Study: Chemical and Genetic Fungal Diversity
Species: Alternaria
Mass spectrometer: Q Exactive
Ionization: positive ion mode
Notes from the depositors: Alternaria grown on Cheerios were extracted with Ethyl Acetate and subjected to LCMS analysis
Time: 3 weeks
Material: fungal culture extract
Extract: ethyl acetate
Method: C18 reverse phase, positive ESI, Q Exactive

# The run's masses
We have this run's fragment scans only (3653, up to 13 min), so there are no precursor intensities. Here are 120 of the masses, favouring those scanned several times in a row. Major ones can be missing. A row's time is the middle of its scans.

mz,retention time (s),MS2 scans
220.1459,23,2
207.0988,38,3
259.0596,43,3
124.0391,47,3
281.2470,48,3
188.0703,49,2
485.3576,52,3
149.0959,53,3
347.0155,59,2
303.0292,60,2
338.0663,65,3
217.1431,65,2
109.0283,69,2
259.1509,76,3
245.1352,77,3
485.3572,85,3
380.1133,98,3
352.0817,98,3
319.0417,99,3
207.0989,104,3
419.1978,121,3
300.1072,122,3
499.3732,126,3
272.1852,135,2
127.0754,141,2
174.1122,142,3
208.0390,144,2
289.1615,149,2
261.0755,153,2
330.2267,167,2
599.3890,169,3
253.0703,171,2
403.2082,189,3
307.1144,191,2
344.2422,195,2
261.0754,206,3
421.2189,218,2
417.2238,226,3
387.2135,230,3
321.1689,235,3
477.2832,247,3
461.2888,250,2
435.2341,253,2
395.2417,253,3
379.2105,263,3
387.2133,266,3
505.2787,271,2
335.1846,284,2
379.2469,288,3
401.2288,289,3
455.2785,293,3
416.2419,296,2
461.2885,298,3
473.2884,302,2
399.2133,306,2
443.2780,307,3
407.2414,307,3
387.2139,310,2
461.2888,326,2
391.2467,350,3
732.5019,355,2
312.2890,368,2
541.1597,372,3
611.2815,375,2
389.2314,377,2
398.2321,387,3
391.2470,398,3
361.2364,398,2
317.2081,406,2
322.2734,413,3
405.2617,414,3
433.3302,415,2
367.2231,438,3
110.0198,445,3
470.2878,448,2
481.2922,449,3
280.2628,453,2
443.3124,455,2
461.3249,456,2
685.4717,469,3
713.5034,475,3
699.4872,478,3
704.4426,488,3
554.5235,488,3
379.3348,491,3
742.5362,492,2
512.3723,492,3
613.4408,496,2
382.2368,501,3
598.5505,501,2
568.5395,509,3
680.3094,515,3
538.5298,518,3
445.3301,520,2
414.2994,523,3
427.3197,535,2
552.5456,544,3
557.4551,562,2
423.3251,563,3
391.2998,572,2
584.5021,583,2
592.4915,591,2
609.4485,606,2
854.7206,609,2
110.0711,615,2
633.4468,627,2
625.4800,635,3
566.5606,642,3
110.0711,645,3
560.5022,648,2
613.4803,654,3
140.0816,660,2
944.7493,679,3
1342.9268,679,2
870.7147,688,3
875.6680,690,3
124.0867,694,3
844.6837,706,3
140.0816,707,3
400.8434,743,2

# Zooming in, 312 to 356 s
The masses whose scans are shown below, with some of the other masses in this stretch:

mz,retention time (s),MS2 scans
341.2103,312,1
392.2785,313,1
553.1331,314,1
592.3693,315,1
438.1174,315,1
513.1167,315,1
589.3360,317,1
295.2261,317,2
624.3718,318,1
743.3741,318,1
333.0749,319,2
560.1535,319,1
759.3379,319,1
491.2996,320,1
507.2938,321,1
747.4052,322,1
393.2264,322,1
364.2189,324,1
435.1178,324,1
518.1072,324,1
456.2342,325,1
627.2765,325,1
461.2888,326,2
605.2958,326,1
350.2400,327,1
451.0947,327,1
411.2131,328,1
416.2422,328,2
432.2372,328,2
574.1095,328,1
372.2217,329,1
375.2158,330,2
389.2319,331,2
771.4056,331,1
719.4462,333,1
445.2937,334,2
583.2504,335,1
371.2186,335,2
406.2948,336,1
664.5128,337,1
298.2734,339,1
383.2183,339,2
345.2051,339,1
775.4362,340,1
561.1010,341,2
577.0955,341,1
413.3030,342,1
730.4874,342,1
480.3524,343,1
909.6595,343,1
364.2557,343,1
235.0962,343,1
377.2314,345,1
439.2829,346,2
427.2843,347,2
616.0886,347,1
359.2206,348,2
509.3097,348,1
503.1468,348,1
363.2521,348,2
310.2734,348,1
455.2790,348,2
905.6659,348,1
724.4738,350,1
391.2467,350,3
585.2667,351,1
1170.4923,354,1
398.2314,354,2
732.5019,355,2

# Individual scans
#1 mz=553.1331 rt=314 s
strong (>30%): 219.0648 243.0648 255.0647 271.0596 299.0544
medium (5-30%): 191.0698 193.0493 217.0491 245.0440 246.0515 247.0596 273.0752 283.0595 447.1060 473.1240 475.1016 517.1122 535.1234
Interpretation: Ion formula C28H25O12+; adduct and structure open. Confidence 1.00.
Peak formulas, by exact mass: m/z 191.0698 C11H11O3+; m/z 193.0493 C10H9O4+; m/z 217.0491 C12H9O4+; m/z 219.0648 C12H11O4+; m/z 243.0648 C14H11O4+; m/z 245.0440 C13H9O5+; m/z 246.0515 C13H10O5+•; m/z 247.0596 C13H11O5+; m/z 255.0647 C15H11O4+; m/z 271.0596 C15H11O5+; m/z 273.0752 C15H13O5+; m/z 283.0595 C16H11O5+; m/z 299.0544 C16H11O6+; m/z 447.1060 C25H19O8+; m/z 475.1016 C26H19O9+ (loss of C2H6O3); m/z 517.1122 C28H21O10+ (loss of 2 H2O); m/z 535.1234 C28H23O11+ (loss of H2O)

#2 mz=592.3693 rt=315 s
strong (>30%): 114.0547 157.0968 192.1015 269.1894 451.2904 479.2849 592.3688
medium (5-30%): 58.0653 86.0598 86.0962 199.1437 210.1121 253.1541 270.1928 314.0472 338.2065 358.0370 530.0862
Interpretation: Likely Destruxin A4, C=CCC1OC(=O)CCNC(=O)C(C)N(C)C(=O)C(C(C)CC)N(C)C(=O)C(C(C)CC)NC(=O)C2CCCN2C1=O or a close isomer (C30H49N5O7, [M+H]+). Confidence 0.82. Class: Peptidomimetics.
Peak formulas, by exact mass: m/z 58.0653 C3H8N+; m/z 86.0598 C4H8NO+; m/z 86.0962 C5H12N+; m/z 114.0547 C5H8NO2+; m/z 157.0968 C7H13N2O2+; m/z 192.1015 C11H14NO2+; m/z 199.1437 C10H19N2O2+; m/z 210.1121 C11H16NO3+; m/z 253.1541 C13H21N2O3+; m/z 269.1894 C19H25O+; m/z 270.1928 C12H24N5O2+; m/z 338.2065 C17H28N3O4+; m/z 451.2904 C23H39N4O5+; m/z 479.2849 C24H39N4O6+; m/z 592.3688 precursor

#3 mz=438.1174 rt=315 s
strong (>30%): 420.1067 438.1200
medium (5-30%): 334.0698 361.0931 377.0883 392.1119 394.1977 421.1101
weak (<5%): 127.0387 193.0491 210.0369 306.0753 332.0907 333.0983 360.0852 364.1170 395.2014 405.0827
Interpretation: Ion formula C23H20NO8+; adduct and structure open. Confidence 0.99.
Peak formulas, by exact mass: m/z 334.0698 C19H12NO5+; m/z 360.0852 C21H14NO5+ (loss of C2H6O3); m/z 364.1170 C21H18NO5+ (loss of C2H2O3); m/z 392.1119 C22H18NO6+ (loss of CH2O2); m/z 420.1067 C23H18NO7+ (loss of H2O); m/z 438.1200 precursor

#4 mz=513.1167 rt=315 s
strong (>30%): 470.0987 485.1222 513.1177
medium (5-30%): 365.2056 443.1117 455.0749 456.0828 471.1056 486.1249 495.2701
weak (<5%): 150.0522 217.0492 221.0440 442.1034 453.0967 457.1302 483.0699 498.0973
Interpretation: Ion formula probably C29H21O9+. Confidence 0.63.
Peak formulas, by exact mass: m/z 217.0492 C12H9O4+; m/z 221.0440 C11H9O5+; m/z 443.1117 C26H19O7+ (loss of C3H2O2); m/z 453.0967 C27H17O7+ (loss of C2H4O2); m/z 455.0749 C26H15O8+ (loss of C3H6O); m/z 470.0987 C27H18O8+•; m/z 471.1056 C27H19O8+ (loss of C2H2O); m/z 483.0699 C27H15O9+ (loss of C2H6); m/z 485.1222 C28H21O8+ (loss of CO); m/z 513.1177 precursor

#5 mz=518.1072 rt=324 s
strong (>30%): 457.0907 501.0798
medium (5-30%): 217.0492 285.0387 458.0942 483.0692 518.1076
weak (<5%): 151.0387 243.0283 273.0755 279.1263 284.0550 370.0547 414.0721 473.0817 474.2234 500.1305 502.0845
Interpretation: Ion formula probably C27H20NO10+. Confidence 0.51.
Peak formulas, by exact mass: m/z 217.0492 C12H9O4+; m/z 285.0387 C15H9O6+; m/z 370.0547 C18H12NO8+; m/z 457.0907 C26H17O8+ (loss of CH3NO2); m/z 483.0692 C27H15O9+ (loss of H2O + NH3); m/z 501.0798 C27H17O10+ (loss of NH3); m/z 518.1076 precursor

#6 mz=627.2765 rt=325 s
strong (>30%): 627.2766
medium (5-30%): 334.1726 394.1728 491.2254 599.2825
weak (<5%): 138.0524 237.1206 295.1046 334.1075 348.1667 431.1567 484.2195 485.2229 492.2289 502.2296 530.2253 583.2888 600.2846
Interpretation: C33H40N4NaO7+; most likely C33H40N4O7 as [M+Na]+. No structure assigned. Confidence 0.93. Class: Peptidomimetics. Another ion of the same compound would help confirm this.
Peak formulas, by exact mass: m/z 138.0524 C5H9NNaO2+; m/z 237.1206 C10H18N2NaO3+; m/z 295.1046 C15H16N2NaO3+; m/z 334.1075 C20H16NO4+; m/z 334.1726 C15H25N3NaO4+; m/z 348.1667 C19H23N3NaO2+; m/z 394.1728 C20H25N3NaO4+; m/z 484.2195 C27H31N3NaO4+; m/z 491.2254 C25H32N4NaO5+; m/z 502.2296 C27H33N3NaO5+; m/z 530.2253 C28H33N3NaO6+ (loss of C5H7NO); m/z 583.2888 C32H40N4NaO5+ (loss of CO2); m/z 599.2825 C32H40N4NaO6+ (loss of CO); m/z 627.2766 precursor

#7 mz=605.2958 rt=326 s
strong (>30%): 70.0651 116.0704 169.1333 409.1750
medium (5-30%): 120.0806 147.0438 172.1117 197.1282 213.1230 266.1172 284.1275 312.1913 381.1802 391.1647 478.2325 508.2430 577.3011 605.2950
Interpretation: Elutes with scan 6, and the two masses fit one molecule, C33H40N4O7, as [M+Na]+ there and [M+H]+ here. That would make the ion C33H41N4O7+.
Peak formulas, by exact mass: m/z 70.0651 C4H8N+; m/z 116.0704 C5H10NO2+; m/z 120.0806 C8H10N+; m/z 147.0438 C9H7O2+; m/z 169.1333 C9H17N2O+; m/z 172.1117 C12H14N+; m/z 197.1282 C10H17N2O2+; m/z 213.1230 C10H17N2O3+; m/z 266.1172 C17H16NO2+; m/z 284.1275 C17H18NO3+; m/z 312.1913 C15H26N3O4+; m/z 381.1802 C22H25N2O4+; m/z 391.1647 C23H23N2O4+; m/z 409.1750 C23H25N2O5+; m/z 478.2325 C27H32N3O5+; m/z 508.2430 C28H34N3O6+ (loss of C5H7NO); m/z 577.3011 C32H41N4O6+ (loss of CO); m/z 605.2950 precursor

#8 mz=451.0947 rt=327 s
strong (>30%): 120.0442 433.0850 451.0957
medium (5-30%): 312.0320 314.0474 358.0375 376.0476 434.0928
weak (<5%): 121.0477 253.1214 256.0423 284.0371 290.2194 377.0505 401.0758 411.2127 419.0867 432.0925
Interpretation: C23H19N2O6S+; most likely C23H18N2O6S as [M+H]+. No structure assigned. Confidence 0.94.
Peak formulas, by exact mass: m/z 120.0442 C7H6NO+; m/z 284.0371 C15H10NO3S+; m/z 312.0320 C16H10NO4S+; m/z 314.0474 C16H12NO4S+; m/z 358.0375 C17H12NO6S+ (loss of C6H7N); m/z 401.0758 C22H13N2O6+; m/z 433.0850 C23H17N2O5S+ (loss of H2O); m/z 451.0957 precursor

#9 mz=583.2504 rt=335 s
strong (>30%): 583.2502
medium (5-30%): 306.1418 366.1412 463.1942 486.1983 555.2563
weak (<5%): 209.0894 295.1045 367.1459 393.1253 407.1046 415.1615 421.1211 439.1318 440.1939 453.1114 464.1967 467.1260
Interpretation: Ion formula probably C31H36N4NaO6+. Another ion of the same compound would help confirm this. Confidence 0.70.
Peak formulas, by exact mass: m/z 209.0894 C8H14N2NaO3+; m/z 295.1045 C15H16N2NaO3+; m/z 306.1418 C13H21N3NaO4+; m/z 366.1412 C18H21N3NaO4+; m/z 440.1939 C25H27N3NaO3+; m/z 463.1942 C23H28N4NaO5+; m/z 486.1983 C26H29N3NaO5+ (loss of C5H7NO); m/z 555.2563 C30H36N4NaO5+ (loss of CO); m/z 583.2502 precursor

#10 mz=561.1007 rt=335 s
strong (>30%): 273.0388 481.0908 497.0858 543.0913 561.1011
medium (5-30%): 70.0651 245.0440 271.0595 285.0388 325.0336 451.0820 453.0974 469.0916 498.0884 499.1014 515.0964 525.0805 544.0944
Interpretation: Level 4: C29H21O12+.
Peak formulas, by exact mass: m/z 245.0440 C13H9O5+; m/z 271.0595 C15H11O5+; m/z 273.0388 C14H9O6+; m/z 285.0388 C15H9O6+; m/z 325.0336 C17H9O7+; m/z 453.0974 C27H17O7+; m/z 469.0916 C27H17O8+ (loss of C2H4O4); m/z 481.0908 C28H17O8+ (loss of CH4O4); m/z 497.0858 C28H17O9+ (loss of CH2O2 + H2O); m/z 499.1014 C28H19O9+ (loss of CH2O3); m/z 515.0964 C28H19O10+ (loss of CH2O2); m/z 525.0805 C29H17O10+ (loss of 2 H2O); m/z 543.0913 C29H19O11+ (loss of H2O); m/z 561.1011 precursor

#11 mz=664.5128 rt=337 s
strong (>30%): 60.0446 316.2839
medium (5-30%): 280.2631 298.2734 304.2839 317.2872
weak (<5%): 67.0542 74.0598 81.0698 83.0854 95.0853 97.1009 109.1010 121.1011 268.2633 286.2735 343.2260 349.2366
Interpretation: Ion formula probably C39H70NO7+. Confidence 0.51.
Peak formulas, by exact mass: m/z 280.2631 C18H34NO+; m/z 298.2734 C18H36NO2+; m/z 304.2839 C17H38NO3+; m/z 316.2839 C18H38NO3+

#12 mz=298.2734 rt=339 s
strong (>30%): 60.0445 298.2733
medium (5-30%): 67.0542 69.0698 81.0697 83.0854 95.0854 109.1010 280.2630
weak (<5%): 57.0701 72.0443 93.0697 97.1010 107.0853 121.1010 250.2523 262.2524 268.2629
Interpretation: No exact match. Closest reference: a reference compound, CCCCCCCCCCCCCCCC(=O)NCC(C)O ([M+H]+ 314.3054), shifted by -16.0313 (-CH4). Formula C18H35NO2, [M+H]+. Treat the relationship as a lead only.
Peak formulas, by exact mass: m/z 60.0445 C2H6NO+; m/z 67.0542 C5H7+; m/z 69.0698 C5H9+; m/z 81.0697 C6H9+; m/z 83.0854 C6H11+; m/z 93.0697 C7H9+; m/z 95.0854 C7H11+; m/z 97.1010 C7H13+; m/z 107.0853 C8H11+; m/z 109.1010 C8H13+; m/z 280.2630 C18H34NO+ (loss of H2O); m/z 298.2733 precursor

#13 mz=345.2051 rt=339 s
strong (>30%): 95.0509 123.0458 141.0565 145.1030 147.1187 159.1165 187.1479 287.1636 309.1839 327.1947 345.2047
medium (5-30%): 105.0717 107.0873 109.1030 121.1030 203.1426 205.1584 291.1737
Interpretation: Ion formula C21H29O4+; adduct and structure open. Possibly formed in the source. Confidence 1.00.
Peak formulas, by exact mass: m/z 159.1165 C12H15+; m/z 187.1479 C14H19+; m/z 203.1426 C14H19O+; m/z 205.1584 C14H21O+; m/z 287.1636 C18H23O3+ (loss of C3H6O); m/z 291.1737 C21H23O+ (loss of 3 H2O); m/z 309.1839 C21H25O2+ (loss of 2 H2O); m/z 327.1947 C21H27O3+ (loss of H2O); m/z 345.2047 precursor

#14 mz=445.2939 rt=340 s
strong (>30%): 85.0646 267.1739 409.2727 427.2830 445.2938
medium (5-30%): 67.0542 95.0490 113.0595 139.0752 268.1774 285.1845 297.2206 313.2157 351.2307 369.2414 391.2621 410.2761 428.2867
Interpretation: Ion formula C27H41O5+; adduct and structure open. Confidence 1.00.
Peak formulas, by exact mass: m/z 67.0542 C5H7+; m/z 85.0646 C5H9O+; m/z 95.0490 C6H7O+; m/z 113.0595 C6H9O2+; m/z 139.0752 C8H11O2+; m/z 267.1739 C19H23O+; m/z 285.1845 C19H25O2+; m/z 297.2206 C21H29O+; m/z 313.2157 C21H29O2+; m/z 351.2307 C24H31O2+; m/z 369.2414 C24H33O3+ (loss of C3H8O2); m/z 391.2621 C27H35O2+ (loss of 3 H2O); m/z 409.2727 C27H37O3+ (loss of 2 H2O); m/z 427.2830 C27H39O4+ (loss of H2O); m/z 445.2938 precursor

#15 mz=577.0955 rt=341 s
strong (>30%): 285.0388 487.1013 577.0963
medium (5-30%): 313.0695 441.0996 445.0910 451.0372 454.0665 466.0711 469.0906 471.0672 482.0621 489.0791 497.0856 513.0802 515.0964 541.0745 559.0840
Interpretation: C29H21O13+; most likely C29H20O13 as [M+H]+. No structure assigned. Confidence 0.95.
Peak formulas, by exact mass: m/z 285.0388 C15H9O6+; m/z 313.0695 C17H13O6+; m/z 445.0910 C25H17O8+; m/z 454.0665 C26H14O8+•; m/z 469.0906 C27H17O8+; m/z 482.0621 C27H14O9+•; m/z 487.1013 C27H19O9+ (loss of C2H2O4); m/z 489.0791 C26H17O10+ (loss of C3H4O3); m/z 497.0856 C28H17O9+ (loss of CH4O4); m/z 513.0802 C28H17O10+ (loss of CH2O2 + H2O); m/z 515.0964 C28H19O10+ (loss of CH2O3); m/z 541.0745 C29H17O11+ (loss of 2 H2O); m/z 577.0963 precursor

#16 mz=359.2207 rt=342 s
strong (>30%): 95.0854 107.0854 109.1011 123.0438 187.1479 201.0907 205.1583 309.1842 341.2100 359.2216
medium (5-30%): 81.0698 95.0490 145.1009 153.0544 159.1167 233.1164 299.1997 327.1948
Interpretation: Ion formula C22H31O4+; adduct and structure open. Confidence 0.97. Class: Prenol lipids.
Peak formulas, by exact mass: m/z 81.0698 C6H9+; m/z 95.0490 C6H7O+; m/z 95.0854 C7H11+; m/z 107.0854 C8H11+; m/z 109.1011 C8H13+; m/z 123.0438 C7H7O2+; m/z 145.1009 C11H13+; m/z 153.0544 C8H9O3+; m/z 159.1167 C12H15+; m/z 187.1479 C14H19+; m/z 201.0907 C13H13O2+; m/z 205.1583 C14H21O+; m/z 233.1164 C14H17O3+; m/z 299.1997 C20H27O2+ (loss of C2H4O2); m/z 309.1842 C21H25O2+; m/z 327.1948 C21H27O3+ (loss of CH4O); m/z 341.2100 C22H29O3+ (loss of H2O); m/z 359.2216 precursor

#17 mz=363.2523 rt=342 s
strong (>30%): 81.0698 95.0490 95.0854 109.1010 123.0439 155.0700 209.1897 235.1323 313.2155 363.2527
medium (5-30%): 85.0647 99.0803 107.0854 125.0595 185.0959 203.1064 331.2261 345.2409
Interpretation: Ion formula C22H35O4+; adduct and structure open. Confidence 1.00. Class: Prenol lipids.
Peak formulas, by exact mass: m/z 81.0698 C6H9+; m/z 85.0647 C5H9O+; m/z 95.0490 C6H7O+; m/z 95.0854 C7H11+; m/z 99.0803 C6H11O+; m/z 107.0854 C8H11+; m/z 109.1010 C8H13+; m/z 123.0439 C7H7O2+; m/z 125.0595 C7H9O2+; m/z 155.0700 C8H11O3+; m/z 185.0959 C13H13O+; m/z 203.1064 C13H15O2+; m/z 209.1897 C14H25O+; m/z 235.1323 C14H19O3+; m/z 313.2155 C21H29O2+; m/z 331.2261 C21H31O3+ (loss of CH4O); m/z 345.2409 C22H33O3+ (loss of H2O); m/z 363.2527 precursor

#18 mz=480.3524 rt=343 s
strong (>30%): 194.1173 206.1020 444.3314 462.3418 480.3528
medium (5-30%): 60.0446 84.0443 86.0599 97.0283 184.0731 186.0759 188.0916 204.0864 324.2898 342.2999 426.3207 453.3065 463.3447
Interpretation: Ion formula C24H50NO8+; adduct and structure open. Confidence 0.98.
Peak formulas, by exact mass: m/z 60.0446 C2H6NO+; m/z 84.0443 C4H6NO+; m/z 86.0599 C4H8NO+; m/z 97.0283 C5H5O2+; m/z 186.0759 C8H12NO4+; m/z 188.0916 C8H14NO4+; m/z 194.1173 C11H16NO2+; m/z 204.0864 C8H14NO5+; m/z 206.1020 C8H16NO5+; m/z 342.2999 C20H40NO3+; m/z 426.3207 C24H44NO5+ (loss of 3 H2O); m/z 444.3314 C24H46NO6+ (loss of 2 H2O); m/z 462.3418 C24H48NO7+ (loss of H2O); m/z 480.3528 precursor

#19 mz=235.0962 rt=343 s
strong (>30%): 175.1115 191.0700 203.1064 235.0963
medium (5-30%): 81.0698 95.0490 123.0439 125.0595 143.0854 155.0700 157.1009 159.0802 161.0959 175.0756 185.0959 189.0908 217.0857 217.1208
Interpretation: Ion formula C13H15O4+; adduct and structure open. Confidence 1.00.
Peak formulas, by exact mass: m/z 81.0698 C6H9+; m/z 95.0490 C6H7O+; m/z 123.0439 C7H7O2+; m/z 125.0595 C7H9O2+; m/z 143.0854 C11H11+ (loss of C2H4O4); m/z 155.0700 C8H11O3+ (loss of C5H4O); m/z 157.1009 C12H13+ (loss of CH2O4); m/z 159.0802 C11H11O+ (loss of C2H4O3); m/z 161.0959 C11H13O+ (loss of C2H2O3); m/z 175.0756 C11H11O2+ (loss of C2H4O2); m/z 189.0908 C12H13O2+ (loss of CH2O2); m/z 191.0700 C11H11O3+ (loss of C2H4O); m/z 217.0857 C13H13O3+ (loss of H2O); m/z 235.0963 precursor

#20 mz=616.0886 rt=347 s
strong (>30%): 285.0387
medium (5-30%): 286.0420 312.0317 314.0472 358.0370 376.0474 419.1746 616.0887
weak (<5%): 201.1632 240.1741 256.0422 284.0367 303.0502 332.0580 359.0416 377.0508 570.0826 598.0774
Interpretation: Level 4: C29H20BrF2N7O2 | [M+H]+.
Peak formulas, by exact mass: m/z 598.0774 C29H19BrF2N7O+ (loss of H2O); m/z 616.0887 precursor

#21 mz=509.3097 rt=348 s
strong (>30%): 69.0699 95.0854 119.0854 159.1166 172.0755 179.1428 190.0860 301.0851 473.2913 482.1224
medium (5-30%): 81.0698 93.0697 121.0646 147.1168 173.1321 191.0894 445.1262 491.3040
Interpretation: Ion formula C28H45O8+; adduct and structure open. Confidence 1.00.
Peak formulas, by exact mass: m/z 69.0699 C5H9+; m/z 81.0698 C6H9+; m/z 93.0697 C7H9+; m/z 95.0854 C7H11+; m/z 119.0854 C9H11+; m/z 121.0646 C8H9O+; m/z 147.1168 C11H15+; m/z 159.1166 C12H15+; m/z 173.1321 C13H17+; m/z 179.1428 C12H19O+

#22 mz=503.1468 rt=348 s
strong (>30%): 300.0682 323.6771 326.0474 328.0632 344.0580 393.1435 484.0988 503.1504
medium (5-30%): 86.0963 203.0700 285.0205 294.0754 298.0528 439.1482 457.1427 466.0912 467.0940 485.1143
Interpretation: Losses from the precursor: CH2O2 to 457.1427, C8H13NO5 to 300.0682. Tentative formulas, best first: C24H27N2O8S+, score 0.54. If C24H27N2O8S+: fragment formulas: 457.1427 C23H25N2O6S+, 439.1482 C23H23N2O7+, 393.1435 C22H21N2O5+, 344.0580 C17H14NO5S+, 328.0632 C17H14NO4S+, 326.0474 C17H12NO4S+, 300.0682 C16H14NO3S+, 298.0528 C16H12NO3S+, 294.0754 C17H12NO4+, 285.0205 C15H9O4S+, 203.0700 C12H11O3+, 86.0963 C5H12N+.

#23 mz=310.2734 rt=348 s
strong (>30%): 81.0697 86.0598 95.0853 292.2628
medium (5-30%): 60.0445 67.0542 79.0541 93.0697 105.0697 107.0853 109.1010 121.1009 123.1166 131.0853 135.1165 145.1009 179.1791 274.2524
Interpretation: Ion formula C19H36NO2+; adduct and structure open. Confidence 1.00.
Peak formulas, by exact mass: m/z 60.0445 C2H6NO+; m/z 67.0542 C5H7+; m/z 79.0541 C6H7+; m/z 81.0697 C6H9+; m/z 86.0598 C4H8NO+; m/z 93.0697 C7H9+; m/z 95.0853 C7H11+; m/z 105.0697 C8H9+; m/z 107.0853 C8H11+; m/z 109.1010 C8H13+; m/z 123.1166 C9H15+; m/z 131.0853 C10H11+; m/z 135.1165 C10H15+; m/z 145.1009 C11H13+; m/z 179.1791 C13H23+; m/z 274.2524 C19H32N+ (loss of 2 H2O); m/z 292.2628 C19H34NO+ (loss of H2O)

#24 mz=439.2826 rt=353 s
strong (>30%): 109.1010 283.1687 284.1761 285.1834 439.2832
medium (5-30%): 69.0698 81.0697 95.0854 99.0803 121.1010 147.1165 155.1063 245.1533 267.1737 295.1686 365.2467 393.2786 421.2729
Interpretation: Ion formula C28H39O4+; adduct and structure open. Confidence 0.99.
Peak formulas, by exact mass: m/z 69.0698 C5H9+; m/z 81.0697 C6H9+; m/z 95.0854 C7H11+; m/z 99.0803 C6H11O+; m/z 109.1010 C8H13+; m/z 147.1165 C11H15+; m/z 155.1063 C9H15O2+; m/z 245.1533 C16H21O2+; m/z 267.1737 C19H23O+; m/z 283.1687 C19H23O2+; m/z 284.1761 C19H24O2+•; m/z 285.1834 C19H25O2+; m/z 295.1686 C20H23O2+; m/z 365.2467 C25H33O2+ (loss of C3H6O2); m/z 393.2786 C27H37O2+ (loss of CH2O2); m/z 421.2729 C28H37O3+ (loss of H2O); m/z 439.2832 precursor

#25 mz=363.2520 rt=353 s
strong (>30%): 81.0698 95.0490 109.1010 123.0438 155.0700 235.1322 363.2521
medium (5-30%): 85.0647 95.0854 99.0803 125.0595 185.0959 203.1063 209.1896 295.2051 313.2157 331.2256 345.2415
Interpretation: Ion formula C22H35O4+; adduct and structure open. Confidence 1.00. Class: Prenol lipids.
Peak formulas, by exact mass: m/z 81.0698 C6H9+; m/z 85.0647 C5H9O+; m/z 95.0490 C6H7O+; m/z 95.0854 C7H11+; m/z 99.0803 C6H11O+; m/z 109.1010 C8H13+; m/z 123.0438 C7H7O2+; m/z 125.0595 C7H9O2+; m/z 155.0700 C8H11O3+; m/z 185.0959 C13H13O+; m/z 203.1063 C13H15O2+; m/z 209.1896 C14H25O+; m/z 235.1322 C14H19O3+; m/z 295.2051 C21H27O+; m/z 313.2157 C21H29O2+; m/z 331.2256 C21H31O3+ (loss of CH4O); m/z 345.2415 C22H33O3+ (loss of H2O); m/z 363.2521 precursor

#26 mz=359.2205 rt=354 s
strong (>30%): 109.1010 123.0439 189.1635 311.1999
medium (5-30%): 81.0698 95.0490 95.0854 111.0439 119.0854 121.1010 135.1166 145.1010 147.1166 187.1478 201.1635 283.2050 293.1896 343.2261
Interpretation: Ion formula C22H31O4+; adduct and structure open. Confidence 0.98. Class: Prenol lipids.
Peak formulas, by exact mass: m/z 81.0698 C6H9+; m/z 95.0490 C6H7O+; m/z 95.0854 C7H11+; m/z 109.1010 C8H13+; m/z 111.0439 C6H7O2+; m/z 119.0854 C9H11+; m/z 123.0439 C7H7O2+; m/z 135.1166 C10H15+; m/z 145.1010 C11H13+; m/z 147.1166 C11H15+; m/z 187.1478 C14H19+; m/z 189.1635 C14H21+; m/z 201.1635 C15H21+; m/z 283.2050 C20H27O+ (loss of C2H4O3); m/z 293.1896 C21H25O+; m/z 311.1999 C21H27O2+ (loss of CH4O2)

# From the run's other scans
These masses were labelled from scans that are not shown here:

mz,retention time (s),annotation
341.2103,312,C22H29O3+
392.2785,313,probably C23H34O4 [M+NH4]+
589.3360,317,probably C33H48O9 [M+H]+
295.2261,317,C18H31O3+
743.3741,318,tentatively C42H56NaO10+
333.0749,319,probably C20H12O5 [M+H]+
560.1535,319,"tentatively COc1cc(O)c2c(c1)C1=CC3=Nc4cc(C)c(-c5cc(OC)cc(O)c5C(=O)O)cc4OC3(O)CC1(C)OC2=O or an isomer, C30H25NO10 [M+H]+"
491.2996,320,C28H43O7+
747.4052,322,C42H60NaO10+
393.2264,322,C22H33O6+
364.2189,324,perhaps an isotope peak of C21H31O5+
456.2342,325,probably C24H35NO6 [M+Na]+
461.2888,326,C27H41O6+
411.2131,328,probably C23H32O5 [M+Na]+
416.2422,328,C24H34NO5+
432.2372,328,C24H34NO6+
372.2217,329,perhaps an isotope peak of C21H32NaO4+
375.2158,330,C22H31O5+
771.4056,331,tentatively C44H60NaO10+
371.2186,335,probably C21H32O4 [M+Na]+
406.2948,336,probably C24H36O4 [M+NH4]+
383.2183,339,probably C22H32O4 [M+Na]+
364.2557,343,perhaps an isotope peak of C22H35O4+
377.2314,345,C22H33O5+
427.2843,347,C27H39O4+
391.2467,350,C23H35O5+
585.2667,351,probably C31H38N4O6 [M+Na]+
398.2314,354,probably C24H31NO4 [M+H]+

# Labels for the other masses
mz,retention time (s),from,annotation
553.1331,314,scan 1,C28H25O12+
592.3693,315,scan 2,"likely Destruxin A4 or an isomer, C30H49N5O7 [M+H]+"
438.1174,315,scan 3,C23H20NO8+
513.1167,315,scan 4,tentatively C29H21O9+
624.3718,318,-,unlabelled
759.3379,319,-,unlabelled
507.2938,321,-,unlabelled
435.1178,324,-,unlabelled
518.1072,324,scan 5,tentatively C27H20NO10+
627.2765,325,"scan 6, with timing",probably [M+Na]+ of the molecule that gives 605.2958 (C33H40N4O7)
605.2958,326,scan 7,probably C33H40N4O7 [M+H]+
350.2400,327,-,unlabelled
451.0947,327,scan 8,probably C23H18N2O6S [M+H]+
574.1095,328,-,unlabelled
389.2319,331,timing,probably [M+H]+ of the molecule that gives 411.2131 (C23H32O5)
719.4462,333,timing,probably [2M+Na]+ of the molecule that gives 371.2186 (C21H32O4)
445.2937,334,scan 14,C27H41O5+
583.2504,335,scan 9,tentatively C31H36N4NaO6+
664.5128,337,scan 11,tentatively C39H70NO7+
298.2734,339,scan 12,probably C18H35NO2 [M+H]+
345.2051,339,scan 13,C21H29O4+
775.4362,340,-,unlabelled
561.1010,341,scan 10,C29H21O12+
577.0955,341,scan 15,probably C29H20O13 [M+H]+
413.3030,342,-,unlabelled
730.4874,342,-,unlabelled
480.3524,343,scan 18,C24H50NO8+
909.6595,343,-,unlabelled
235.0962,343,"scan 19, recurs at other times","C13H15O4+ (perhaps background, or a peak's tail)"
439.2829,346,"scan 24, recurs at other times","C28H39O4+ (perhaps background, or a peak's tail)"
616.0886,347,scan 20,probably C29H20BrF2N7O2 [M+H]+
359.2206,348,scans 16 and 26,C22H31O4+
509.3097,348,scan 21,C28H45O8+
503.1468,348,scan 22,unlabelled
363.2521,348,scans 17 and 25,C22H35O4+
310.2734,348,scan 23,C19H36NO2+
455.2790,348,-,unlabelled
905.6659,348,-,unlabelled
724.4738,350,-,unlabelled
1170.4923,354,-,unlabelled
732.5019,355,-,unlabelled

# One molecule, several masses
- At 326 s, 2 masses probably come from one molecule, C33H40N4O7: 605.2958 [M+H]+ and 627.2765 [M+Na]+.
- At 328 s, 2 masses probably come from one molecule, C23H32O5: 411.2131 [M+Na]+ and 389.2319 [M+H]+.
- At 335 s, 2 masses probably come from one molecule, C21H32O4: 371.2186 [M+Na]+ and 719.4462 [2M+Na]+.